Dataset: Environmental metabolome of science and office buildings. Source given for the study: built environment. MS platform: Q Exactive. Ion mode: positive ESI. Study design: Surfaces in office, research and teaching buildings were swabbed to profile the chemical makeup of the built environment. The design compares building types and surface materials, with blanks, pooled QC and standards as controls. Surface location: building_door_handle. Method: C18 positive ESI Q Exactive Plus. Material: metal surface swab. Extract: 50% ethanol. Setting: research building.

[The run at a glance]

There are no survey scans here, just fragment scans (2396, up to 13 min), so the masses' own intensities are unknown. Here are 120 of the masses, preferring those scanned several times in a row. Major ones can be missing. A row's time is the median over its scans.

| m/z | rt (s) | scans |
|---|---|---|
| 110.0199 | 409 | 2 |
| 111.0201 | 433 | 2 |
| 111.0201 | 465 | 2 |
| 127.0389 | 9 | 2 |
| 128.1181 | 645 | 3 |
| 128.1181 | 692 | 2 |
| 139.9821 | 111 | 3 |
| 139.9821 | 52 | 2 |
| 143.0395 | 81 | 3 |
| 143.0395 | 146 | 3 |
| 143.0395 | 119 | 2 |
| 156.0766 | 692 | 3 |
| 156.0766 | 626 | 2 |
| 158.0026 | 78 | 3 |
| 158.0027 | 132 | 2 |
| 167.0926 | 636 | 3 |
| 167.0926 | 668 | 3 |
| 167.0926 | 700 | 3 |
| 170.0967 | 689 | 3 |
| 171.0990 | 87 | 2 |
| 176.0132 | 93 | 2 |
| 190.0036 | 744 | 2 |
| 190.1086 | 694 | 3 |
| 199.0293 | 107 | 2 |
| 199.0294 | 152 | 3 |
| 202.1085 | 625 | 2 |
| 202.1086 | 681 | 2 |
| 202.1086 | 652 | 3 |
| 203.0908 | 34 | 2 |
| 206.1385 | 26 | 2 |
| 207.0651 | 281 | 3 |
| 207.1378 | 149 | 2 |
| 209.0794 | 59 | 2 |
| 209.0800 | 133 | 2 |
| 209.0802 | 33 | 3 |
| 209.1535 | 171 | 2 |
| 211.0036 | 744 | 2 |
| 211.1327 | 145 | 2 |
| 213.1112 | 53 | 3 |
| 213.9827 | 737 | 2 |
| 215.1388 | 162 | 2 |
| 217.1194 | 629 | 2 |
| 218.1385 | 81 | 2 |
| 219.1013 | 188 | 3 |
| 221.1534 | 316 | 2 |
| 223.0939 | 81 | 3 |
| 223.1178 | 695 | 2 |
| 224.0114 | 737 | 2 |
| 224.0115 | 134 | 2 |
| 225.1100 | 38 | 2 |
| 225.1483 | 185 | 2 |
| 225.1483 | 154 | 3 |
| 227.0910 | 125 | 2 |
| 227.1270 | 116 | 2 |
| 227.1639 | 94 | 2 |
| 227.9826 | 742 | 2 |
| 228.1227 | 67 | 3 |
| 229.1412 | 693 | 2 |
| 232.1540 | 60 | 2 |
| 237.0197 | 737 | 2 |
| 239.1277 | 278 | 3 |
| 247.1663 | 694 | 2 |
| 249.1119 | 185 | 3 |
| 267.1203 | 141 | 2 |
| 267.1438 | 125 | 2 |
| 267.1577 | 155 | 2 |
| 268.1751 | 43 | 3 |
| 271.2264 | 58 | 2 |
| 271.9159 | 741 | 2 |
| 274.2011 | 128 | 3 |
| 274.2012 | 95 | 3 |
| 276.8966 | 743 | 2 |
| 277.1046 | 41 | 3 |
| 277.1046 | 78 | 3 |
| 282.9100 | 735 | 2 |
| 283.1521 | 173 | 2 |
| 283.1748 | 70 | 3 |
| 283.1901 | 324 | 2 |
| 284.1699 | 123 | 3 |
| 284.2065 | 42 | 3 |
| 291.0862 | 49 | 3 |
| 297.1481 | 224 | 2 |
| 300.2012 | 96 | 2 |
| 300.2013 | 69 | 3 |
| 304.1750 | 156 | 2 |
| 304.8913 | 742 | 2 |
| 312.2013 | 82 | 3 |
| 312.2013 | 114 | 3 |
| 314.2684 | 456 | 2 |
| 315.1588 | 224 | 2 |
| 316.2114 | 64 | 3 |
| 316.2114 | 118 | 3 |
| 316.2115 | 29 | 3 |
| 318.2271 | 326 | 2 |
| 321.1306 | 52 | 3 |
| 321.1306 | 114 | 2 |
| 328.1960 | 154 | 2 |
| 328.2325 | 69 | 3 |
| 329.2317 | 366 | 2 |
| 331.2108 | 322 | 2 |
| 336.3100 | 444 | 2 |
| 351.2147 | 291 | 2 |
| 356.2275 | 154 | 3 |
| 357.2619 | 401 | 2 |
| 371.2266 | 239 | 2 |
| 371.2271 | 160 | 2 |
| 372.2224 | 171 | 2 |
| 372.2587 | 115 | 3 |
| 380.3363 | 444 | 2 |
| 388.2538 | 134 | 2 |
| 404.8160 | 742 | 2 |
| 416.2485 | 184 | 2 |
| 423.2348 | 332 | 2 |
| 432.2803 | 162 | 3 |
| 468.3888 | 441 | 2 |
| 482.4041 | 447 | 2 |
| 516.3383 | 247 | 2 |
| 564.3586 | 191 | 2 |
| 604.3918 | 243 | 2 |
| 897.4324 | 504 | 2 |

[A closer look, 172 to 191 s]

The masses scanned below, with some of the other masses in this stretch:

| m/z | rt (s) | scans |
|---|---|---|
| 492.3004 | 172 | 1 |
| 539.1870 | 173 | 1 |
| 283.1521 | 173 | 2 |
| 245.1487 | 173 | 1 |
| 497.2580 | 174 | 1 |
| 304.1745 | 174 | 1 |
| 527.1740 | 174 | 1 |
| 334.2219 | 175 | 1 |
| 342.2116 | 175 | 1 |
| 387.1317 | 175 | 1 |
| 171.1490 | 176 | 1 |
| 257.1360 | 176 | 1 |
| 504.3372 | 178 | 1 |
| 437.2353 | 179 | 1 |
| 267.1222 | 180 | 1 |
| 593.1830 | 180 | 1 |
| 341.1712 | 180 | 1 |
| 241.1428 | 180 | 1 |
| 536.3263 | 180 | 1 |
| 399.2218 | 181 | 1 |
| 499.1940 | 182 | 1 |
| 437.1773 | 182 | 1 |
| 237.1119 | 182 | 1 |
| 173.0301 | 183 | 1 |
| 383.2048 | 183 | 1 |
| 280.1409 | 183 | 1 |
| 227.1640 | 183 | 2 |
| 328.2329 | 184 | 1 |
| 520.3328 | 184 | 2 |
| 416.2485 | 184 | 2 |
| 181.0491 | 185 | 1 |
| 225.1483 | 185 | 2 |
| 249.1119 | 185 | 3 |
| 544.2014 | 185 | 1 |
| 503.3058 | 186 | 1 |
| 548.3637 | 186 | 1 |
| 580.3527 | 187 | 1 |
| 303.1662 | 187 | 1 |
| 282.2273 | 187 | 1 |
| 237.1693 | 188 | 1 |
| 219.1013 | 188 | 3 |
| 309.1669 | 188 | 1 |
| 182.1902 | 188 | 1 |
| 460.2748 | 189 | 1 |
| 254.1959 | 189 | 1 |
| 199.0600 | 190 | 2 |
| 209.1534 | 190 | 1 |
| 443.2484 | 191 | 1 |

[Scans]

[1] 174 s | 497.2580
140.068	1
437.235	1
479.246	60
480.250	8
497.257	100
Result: Ion C20H42NaO12+, likely [M+Na]+ of C20H42O12; structure open. This ion alone may not settle the call.
Annotated peaks:
- m/z 479.246 C20H40NaO11+ loss of H2O
- m/z 497.257 C20H42NaO12+ precursor

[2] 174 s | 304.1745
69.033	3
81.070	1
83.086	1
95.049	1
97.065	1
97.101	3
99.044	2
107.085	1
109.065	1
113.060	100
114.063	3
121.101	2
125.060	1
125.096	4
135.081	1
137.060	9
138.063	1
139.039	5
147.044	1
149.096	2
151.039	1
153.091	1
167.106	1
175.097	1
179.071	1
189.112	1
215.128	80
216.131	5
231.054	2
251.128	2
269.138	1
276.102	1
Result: Tentative composition C14H26NO6+. A better scan would help confirm this.
Annotated peaks:
- m/z 113.060 C6H9O2+ loss of C8H17NO4
- m/z 125.096 C8H13O+ loss of C6H13NO5
- m/z 137.060 C8H9O2+
- m/z 139.039 C7H7O3+
- m/z 215.128 C11H19O4+ loss of C3H7NO2

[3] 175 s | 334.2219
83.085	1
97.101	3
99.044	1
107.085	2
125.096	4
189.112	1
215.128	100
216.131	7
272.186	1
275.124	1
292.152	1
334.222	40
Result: Tentative composition C16H32NO6+. A better scan would help confirm this.
Annotated peaks:
- m/z 125.096 C8H13O+
- m/z 215.128 C11H19O4+ loss of C5H13NO2
- m/z 334.222 C16H32NO6+ precursor

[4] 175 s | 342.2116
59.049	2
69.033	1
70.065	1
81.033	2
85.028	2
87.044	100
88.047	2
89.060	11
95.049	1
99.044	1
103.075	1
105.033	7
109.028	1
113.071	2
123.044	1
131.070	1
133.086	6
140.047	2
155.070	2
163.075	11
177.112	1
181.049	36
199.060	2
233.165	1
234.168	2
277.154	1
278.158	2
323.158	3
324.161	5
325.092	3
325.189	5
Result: Ion C14H32NO8+, likely [M+NH4]+ of C14H28O8; structure open.
Chance of each structure for C14H28O8 [M+NH4]+:
- formylmethyl hexaethylene glycol, O=CCOCCOCCOCCOCCOCCOCCO, p=16%
- not listed, p=84%
Annotated peaks:
- m/z 87.044 C4H7O2+
- m/z 89.060 C4H9O2+
- m/z 105.033 C7H5O+
- m/z 163.075 C10H11O2+
- m/z 181.049 C9H9O4+

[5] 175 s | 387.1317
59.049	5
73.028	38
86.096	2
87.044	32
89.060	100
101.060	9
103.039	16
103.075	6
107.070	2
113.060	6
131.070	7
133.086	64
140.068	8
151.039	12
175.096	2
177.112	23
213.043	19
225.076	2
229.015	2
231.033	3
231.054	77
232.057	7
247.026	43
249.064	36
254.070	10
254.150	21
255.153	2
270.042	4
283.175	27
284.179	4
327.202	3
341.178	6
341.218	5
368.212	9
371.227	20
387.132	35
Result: Fragments with one fitting formula: 131.070 C6H11O3+, 113.060 C6H9O2+, 103.075 C5H11O2+, 103.039 C4H7O3+, 101.060 C5H9O2+, 89.060 C4H9O2+, 87.044 C4H7O2+, 73.028 C3H5O2+, 59.049 C3H7O+. No confident formula. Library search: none.

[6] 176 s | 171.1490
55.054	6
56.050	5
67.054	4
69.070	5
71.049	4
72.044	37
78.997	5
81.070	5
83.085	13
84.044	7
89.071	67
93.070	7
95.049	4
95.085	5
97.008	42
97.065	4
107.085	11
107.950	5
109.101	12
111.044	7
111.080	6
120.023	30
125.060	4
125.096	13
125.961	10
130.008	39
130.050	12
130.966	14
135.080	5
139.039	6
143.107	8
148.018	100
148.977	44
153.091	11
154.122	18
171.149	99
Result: Composition C9H19N2O+; not identified further. A better scan would help confirm this.

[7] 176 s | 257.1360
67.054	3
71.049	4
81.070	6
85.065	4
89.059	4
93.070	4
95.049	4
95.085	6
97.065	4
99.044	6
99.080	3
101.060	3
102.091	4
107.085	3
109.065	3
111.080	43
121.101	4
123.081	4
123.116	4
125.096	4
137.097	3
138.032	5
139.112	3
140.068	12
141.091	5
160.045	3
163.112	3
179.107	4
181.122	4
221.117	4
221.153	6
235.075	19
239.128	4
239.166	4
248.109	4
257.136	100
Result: A weak lead: MG 8:0;O, C11H22O5, [M+Na]+. This ion alone may not settle the call.
Annotated peaks:
- m/z 67.054 C5H7+
- m/z 71.049 C4H7O+ loss of C7H15NaO4
- m/z 81.070 C6H9+
- m/z 85.065 C5H9O+ loss of C6H13NaO4
- m/z 89.059 C4H9O2+ loss of C7H13NaO3
- m/z 93.070 C7H9+
- m/z 95.049 C6H7O+
- m/z 95.085 C7H11+
- m/z 97.065 C6H9O+
- m/z 99.044 C5H7O2+
- m/z 99.080 C6H11O+ loss of C5H11NaO4
- m/z 101.060 C5H9O2+ loss of C6H13NaO3
- m/z 107.085 C8H11+
- m/z 109.065 C7H9O+
- m/z 111.080 C7H11O+
- m/z 121.101 C9H13+
- m/z 123.081 C8H11O+
- m/z 123.116 C9H15+
- m/z 125.096 C8H13O+
- m/z 137.097 C9H13O+
- m/z 139.112 C9H15O+
- m/z 141.091 C8H13O2+
- m/z 163.112 C11H15O+
- m/z 179.107 C11H15O2+
- m/z 181.122 C11H17O2+
- m/z 257.136 C11H22NaO5+ precursor

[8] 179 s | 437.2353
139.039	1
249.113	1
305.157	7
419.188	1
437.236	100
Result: Likely Nonaethylene glycol, OCCOCCOCCOCCOCCOCCOCCOCCOCCO (C18H38O10, [M+Na]+).
Chance of each structure for C18H38O10 [M+Na]+:
- Nonaethylene glycol, OCCOCCOCCOCCOCCOCCOCCOCCOCCO, p=81%
- not listed, p=19%
Annotated peaks:
- m/z 139.039 C7H7O3+
- m/z 305.157 C12H26NaO7+ loss of C6H12O3
- m/z 437.236 C18H38NaO10+ precursor

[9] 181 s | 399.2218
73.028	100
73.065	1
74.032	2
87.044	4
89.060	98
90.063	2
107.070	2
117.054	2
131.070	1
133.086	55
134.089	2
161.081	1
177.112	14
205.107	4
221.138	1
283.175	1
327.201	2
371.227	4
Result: Ion C17H35O10+, likely [M+H]+ of C17H34O10; structure open.
Chance of each structure for C17H34O10 [M+H]+:
- O=COCCOCCOCCOCCOCCOCCOCCOCCO (in silico), p=17%
- O=C(O)CCOCCOCCOCCOCCOCCOCCOCCO, p=15%
- not listed, p=68%
Annotated peaks:
- m/z 73.028 C3H5O2+
- m/z 89.060 C4H9O2+
- m/z 371.227 C16H35O9+ loss of CO

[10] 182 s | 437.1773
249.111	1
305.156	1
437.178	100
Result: Appears at about the same time as scan 9, and together they fit one molecule, C17H34O10, as [M+H]+ there and [M+K]+ here. That would make the ion C17H34KO10+.

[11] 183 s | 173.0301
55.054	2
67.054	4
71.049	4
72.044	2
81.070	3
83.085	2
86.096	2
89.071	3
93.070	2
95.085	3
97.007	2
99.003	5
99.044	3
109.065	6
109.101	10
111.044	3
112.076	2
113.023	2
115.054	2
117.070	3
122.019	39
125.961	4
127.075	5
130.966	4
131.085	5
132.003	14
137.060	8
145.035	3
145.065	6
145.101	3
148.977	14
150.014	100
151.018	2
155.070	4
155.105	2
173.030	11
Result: No confident formula. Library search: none.

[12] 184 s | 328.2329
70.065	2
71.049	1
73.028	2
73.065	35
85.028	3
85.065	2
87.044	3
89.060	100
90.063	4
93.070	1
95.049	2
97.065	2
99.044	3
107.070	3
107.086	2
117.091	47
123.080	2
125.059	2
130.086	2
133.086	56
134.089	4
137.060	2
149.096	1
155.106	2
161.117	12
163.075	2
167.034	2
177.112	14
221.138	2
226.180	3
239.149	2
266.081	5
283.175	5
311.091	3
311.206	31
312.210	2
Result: Likely CCOCCOCCOCCOCCOCCOCCO (C14H30O7, [M+NH4]+).
Chance of each structure for C14H30O7 [M+NH4]+:
- CCOCCOCCOCCOCCOCCOCCO, p=70%
- not listed, p=30%
Annotated peaks:
- m/z 73.065 C4H9O+ (*CCOCC)
- m/z 89.060 C4H9O2+
- m/z 117.091 C6H13O2+ (*CCOCCOCC)
- m/z 161.117 C8H17O3+ (*CCOCCOCCOCC)
- m/z 283.175 C12H27O7+ loss of C2H7N
- m/z 311.206 C14H31O7+ loss of NH3

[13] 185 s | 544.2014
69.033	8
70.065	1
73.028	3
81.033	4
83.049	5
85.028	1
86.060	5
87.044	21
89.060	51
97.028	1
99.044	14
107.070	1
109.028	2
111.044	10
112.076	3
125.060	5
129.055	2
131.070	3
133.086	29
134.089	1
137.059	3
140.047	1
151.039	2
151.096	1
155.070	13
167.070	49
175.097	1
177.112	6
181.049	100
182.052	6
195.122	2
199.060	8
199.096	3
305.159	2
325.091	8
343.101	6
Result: Composition C24H34NO13+; not identified further.
Annotated peaks:
- m/z 69.033 C4H5O+
- m/z 81.033 C5H5O+
- m/z 83.049 C5H7O+
- m/z 87.044 C4H7O2+
- m/z 89.060 C4H9O2+
- m/z 99.044 C5H7O2+
- m/z 111.044 C6H7O2+
- m/z 125.060 C7H9O2+
- m/z 155.070 C8H11O3+
- m/z 167.070 C9H11O3+
- m/z 181.049 C9H9O4+
- m/z 199.060 C9H11O5+
- m/z 325.091 C15H17O8+
- m/z 343.101 C15H19O9+

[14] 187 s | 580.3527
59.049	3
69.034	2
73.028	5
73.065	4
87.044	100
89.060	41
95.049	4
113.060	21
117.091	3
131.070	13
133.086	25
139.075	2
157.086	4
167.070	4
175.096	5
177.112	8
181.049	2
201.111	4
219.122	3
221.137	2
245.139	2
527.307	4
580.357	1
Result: Tentative composition C24H54NO14+.
Chance of each structure for C24H50O14 [M+NH4]+:
- OCCOCCOCCOCCOCCOCCOCCOCCOCCOCCOCCOCCOO, p=20%
- OCCOCCOCCOCCOCCOCCOOCCOCCOCCOCCOCCOCCO, p=4%
- not listed, p=76%
Annotated peaks:
- m/z 73.028 C3H5O2+
- m/z 73.065 C4H9O+
- m/z 87.044 C4H7O2+
- m/z 89.060 C4H9O2+
- m/z 95.049 C6H7O+
- m/z 113.060 C6H9O2+
- m/z 131.070 C6H11O3+
- m/z 157.086 C8H13O3+
- m/z 167.070 C9H11O3+
- m/z 175.096 C8H15O4+
- m/z 580.357 C24H54NO14+ precursor

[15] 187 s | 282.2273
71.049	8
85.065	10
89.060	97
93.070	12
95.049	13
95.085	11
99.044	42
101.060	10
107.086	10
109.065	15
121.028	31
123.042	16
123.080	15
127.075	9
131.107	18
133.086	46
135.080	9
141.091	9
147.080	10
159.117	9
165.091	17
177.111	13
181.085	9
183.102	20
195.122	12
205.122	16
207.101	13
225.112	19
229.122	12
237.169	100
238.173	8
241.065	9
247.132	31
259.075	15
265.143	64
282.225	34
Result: Neutral losses: C2H7N to 237.169. Fragments with one fitting formula: 71.049 C4H7O+. No confident formula. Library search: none.

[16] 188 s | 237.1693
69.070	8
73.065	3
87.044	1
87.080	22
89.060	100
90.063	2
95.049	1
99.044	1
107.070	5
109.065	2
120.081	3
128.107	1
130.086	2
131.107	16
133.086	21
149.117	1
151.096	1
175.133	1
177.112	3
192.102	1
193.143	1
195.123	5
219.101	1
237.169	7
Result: Composition C11H25O5+; not identified further. Likely class: Organooxygen compounds.
Annotated peaks:
- m/z 69.070 C5H9+
- m/z 87.080 C5H11O+ loss of C6H14O4
- m/z 89.060 C4H9O2+ loss of C7H16O3
- m/z 107.070 C4H11O3+ loss of C7H14O2
- m/z 131.107 C7H15O2+ loss of C4H10O3
- m/z 195.123 C8H19O5+ loss of C3H6
- m/z 237.169 C11H25O5+ precursor

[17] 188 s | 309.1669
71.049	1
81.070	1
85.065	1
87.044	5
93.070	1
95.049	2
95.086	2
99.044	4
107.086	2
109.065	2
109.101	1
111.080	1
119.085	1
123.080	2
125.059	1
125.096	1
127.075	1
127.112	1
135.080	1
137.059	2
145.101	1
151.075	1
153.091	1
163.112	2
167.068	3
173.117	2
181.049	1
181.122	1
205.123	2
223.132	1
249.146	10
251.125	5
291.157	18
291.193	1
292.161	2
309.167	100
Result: Ion C15H26NaO5+, likely [M+Na]+ of C15H26O5; structure open.
Annotated peaks:
- m/z 71.049 C4H7O+
- m/z 81.070 C6H9+
- m/z 85.065 C5H9O+
- m/z 87.044 C4H7O2+
- m/z 93.070 C7H9+
- m/z 95.049 C6H7O+
- m/z 95.086 C7H11+
- m/z 99.044 C5H7O2+
- m/z 107.086 C8H11+
- m/z 109.065 C7H9O+
- m/z 109.101 C8H13+
- m/z 111.080 C7H11O+ loss of C8H15NaO4
- m/z 119.085 C9H11+
- m/z 123.080 C8H11O+ loss of C7H15NaO4
- m/z 125.059 C7H9O2+ loss of C8H17NaO3
- m/z 125.096 C8H13O+ loss of C7H13NaO4
- m/z 127.075 C7H11O2+ loss of C8H15NaO3
- m/z 127.112 C8H15O+ loss of C7H11NaO4
- m/z 135.080 C9H11O+
- m/z 137.059 C8H9O2+
- m/z 145.101 C11H13+
- m/z 151.075 C9H11O2+
- m/z 153.091 C9H13O2+ loss of C6H13NaO3
- m/z 163.112 C11H15O+
- m/z 167.068 C7H12NaO3+ loss of C8H14O2
- m/z 173.117 C9H17O3+ loss of C6H9NaO2
- m/z 181.122 C11H17O2+ loss of C4H9NaO3
- m/z 205.123 C13H17O2+
- m/z 223.132 C13H19O3+
- m/z 249.146 C13H22NaO3+ loss of C2H4O2
- m/z 251.125 C12H20NaO4+ loss of C3H6O
- m/z 291.157 C15H24NaO4+ loss of H2O
- m/z 309.167 C15H26NaO5+ precursor

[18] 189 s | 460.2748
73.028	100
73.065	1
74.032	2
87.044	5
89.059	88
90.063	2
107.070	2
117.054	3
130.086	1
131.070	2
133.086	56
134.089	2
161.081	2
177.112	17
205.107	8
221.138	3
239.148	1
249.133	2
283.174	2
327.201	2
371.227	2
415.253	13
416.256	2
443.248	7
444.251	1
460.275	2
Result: Ion C19H42NO11+, likely [M+NH4]+ of C19H38O11; structure open.
Chance of each structure for C19H38O11 [M+NH4]+:
- O=COCCOCCOCCOCCOCCOCCOCCOCCOCCO (in silico), p=21%
- not listed, p=79%
Annotated peaks:
- m/z 73.028 C3H5O2+
- m/z 87.044 C4H7O2+
- m/z 89.059 C4H9O2+
- m/z 205.107 C9H17O5+
- m/z 415.253 C18H39O10+ loss of CH3NO
- m/z 443.248 C19H39O11+ loss of NH3
- m/z 460.275 C19H42NO11+ precursor

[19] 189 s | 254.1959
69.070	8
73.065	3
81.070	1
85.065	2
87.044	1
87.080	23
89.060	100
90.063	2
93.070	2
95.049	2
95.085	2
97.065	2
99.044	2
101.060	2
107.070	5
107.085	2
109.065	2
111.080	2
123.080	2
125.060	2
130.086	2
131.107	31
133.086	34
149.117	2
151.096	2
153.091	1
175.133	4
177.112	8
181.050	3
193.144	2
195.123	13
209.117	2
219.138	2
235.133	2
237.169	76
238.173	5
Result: Likely 2-[2-[2-(2-propoxyethoxy)ethoxy]ethoxy]ethanol, CCCOCCOCCOCCOCCO (C11H24O5, [M+NH4]+).
Chance of each structure for C11H24O5 [M+NH4]+:
- 2-[2-[2-(2-propoxyethoxy)ethoxy]ethoxy]ethanol, CCCOCCOCCOCCOCCO, p=73%
- not listed, p=27%
Annotated peaks:
- m/z 69.070 C5H9+
- m/z 87.080 C5H11O+ (*CCOCCC)
- m/z 89.060 C4H9O2+ (*CCOCCO)
- m/z 107.070 C4H11O3+ (*OCCOCCO)
- m/z 131.107 C7H15O2+ (*CCOCCOCCC)
- m/z 195.123 C8H19O5+ (*OCCOCCOCCOCCO)
- m/z 237.169 C11H25O5+ loss of NH3

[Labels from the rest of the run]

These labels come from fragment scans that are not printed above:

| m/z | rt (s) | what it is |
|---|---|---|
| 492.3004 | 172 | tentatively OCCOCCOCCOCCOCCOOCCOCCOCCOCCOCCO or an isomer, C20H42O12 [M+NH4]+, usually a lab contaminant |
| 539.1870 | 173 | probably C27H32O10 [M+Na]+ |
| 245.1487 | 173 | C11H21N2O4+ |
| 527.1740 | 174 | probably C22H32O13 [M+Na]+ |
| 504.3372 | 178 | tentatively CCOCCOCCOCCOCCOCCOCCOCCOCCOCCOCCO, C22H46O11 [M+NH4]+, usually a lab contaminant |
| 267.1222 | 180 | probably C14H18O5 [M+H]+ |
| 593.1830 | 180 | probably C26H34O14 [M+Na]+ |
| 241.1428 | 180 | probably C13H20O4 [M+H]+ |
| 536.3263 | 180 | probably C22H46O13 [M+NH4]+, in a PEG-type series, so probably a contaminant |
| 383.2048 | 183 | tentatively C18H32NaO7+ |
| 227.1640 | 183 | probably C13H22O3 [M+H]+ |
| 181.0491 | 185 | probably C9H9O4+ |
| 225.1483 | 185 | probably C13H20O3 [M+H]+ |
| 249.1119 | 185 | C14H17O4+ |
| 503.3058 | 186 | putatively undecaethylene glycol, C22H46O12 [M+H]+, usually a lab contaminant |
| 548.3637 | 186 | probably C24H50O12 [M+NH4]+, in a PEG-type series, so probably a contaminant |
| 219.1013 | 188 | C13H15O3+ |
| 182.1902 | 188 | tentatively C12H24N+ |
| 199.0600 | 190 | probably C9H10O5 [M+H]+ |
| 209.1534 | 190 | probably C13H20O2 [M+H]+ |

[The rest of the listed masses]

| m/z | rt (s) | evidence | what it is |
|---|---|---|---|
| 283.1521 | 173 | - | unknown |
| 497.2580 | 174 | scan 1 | probably C20H42O12 [M+Na]+ |
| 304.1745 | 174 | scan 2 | tentatively C14H26NO6+ |
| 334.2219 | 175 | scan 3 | tentatively C16H32NO6+ |
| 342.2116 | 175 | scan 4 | probably C14H28O8 [M+NH4]+ |
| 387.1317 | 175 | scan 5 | unknown |
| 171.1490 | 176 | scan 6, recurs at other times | probably C9H19N2O+ (perhaps background, or a peak's tail) |
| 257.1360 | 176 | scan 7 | tentatively MG 8:0;O, C11H22O5 [M+Na]+ |
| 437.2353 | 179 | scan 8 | likely Nonaethylene glycol, C18H38O10 [M+Na]+, usually a lab contaminant |
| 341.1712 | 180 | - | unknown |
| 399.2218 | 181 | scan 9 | probably C17H34O10 [M+H]+, in a PEG-type series, so probably a contaminant |
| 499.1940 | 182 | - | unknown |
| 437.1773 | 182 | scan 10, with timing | probably [M+K]+ of the molecule that gives 399.2218 (C17H34O10), in a PEG-type series, so probably a contaminant |
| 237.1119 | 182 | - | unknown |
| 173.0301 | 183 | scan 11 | unknown |
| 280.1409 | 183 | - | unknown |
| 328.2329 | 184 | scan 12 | likely CCOCCOCCOCCOCCOCCOCCO, C14H30O7 [M+NH4]+, usually a lab contaminant |
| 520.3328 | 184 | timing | probably [M+NH4]+ of the molecule that gives 503.3058 (putatively undecaethylene glycol), usually a lab contaminant |
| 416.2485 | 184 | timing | probably [M+NH4]+ of the molecule that gives 399.2218 (C17H34O10), in a PEG-type series, so probably a contaminant |
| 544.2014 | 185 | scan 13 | C24H34NO13+ |
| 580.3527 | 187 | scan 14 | tentatively C24H54NO14+, in a PEG-type series, so probably a contaminant |
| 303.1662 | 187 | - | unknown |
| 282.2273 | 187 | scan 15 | unknown |
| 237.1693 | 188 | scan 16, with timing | probably [M+H]+ of the molecule that gives 254.1959 (C11H24O5), usually a lab contaminant |
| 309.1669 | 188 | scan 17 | probably C15H26O5 [M+Na]+ |
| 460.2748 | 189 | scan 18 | probably C19H38O11 [M+NH4]+, in a PEG-type series, so probably a contaminant |
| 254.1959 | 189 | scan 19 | likely 2-[2-[2-(2-propoxyethoxy)ethoxy]ethoxy]ethanol, C11H24O5 [M+NH4]+, usually a lab contaminant |
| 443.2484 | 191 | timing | probably [M+H]+ of the molecule that gives 460.2748 (C19H38O11), in a PEG-type series, so probably a contaminant |

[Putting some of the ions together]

- At 181 s, 3 masses probably come from one molecule, C17H34O10, in a PEG-type series, so probably a contaminant: 399.2218 [M+H]+, 416.2485 [M+NH4]+ and 437.1773 [M+K]+.
- At 186 s, 2 masses probably come from one molecule, putatively undecaethylene glycol (C22H46O12), usually a lab contaminant: 503.3058 [M+H]+ and 520.3328 [M+NH4]+.
- At 189 s, 2 masses probably come from one molecule, C19H38O11, in a PEG-type series, so probably a contaminant: 460.2748 [M+NH4]+ and 443.2484 [M+H]+.
- At 189 s, 2 masses probably come from one molecule, likely 2-[2-[2-(2-propoxyethoxy)ethoxy]ethoxy]ethanol (C11H24O5), usually a lab contaminant: 254.1959 [M+NH4]+ and 237.1693 [M+H]+.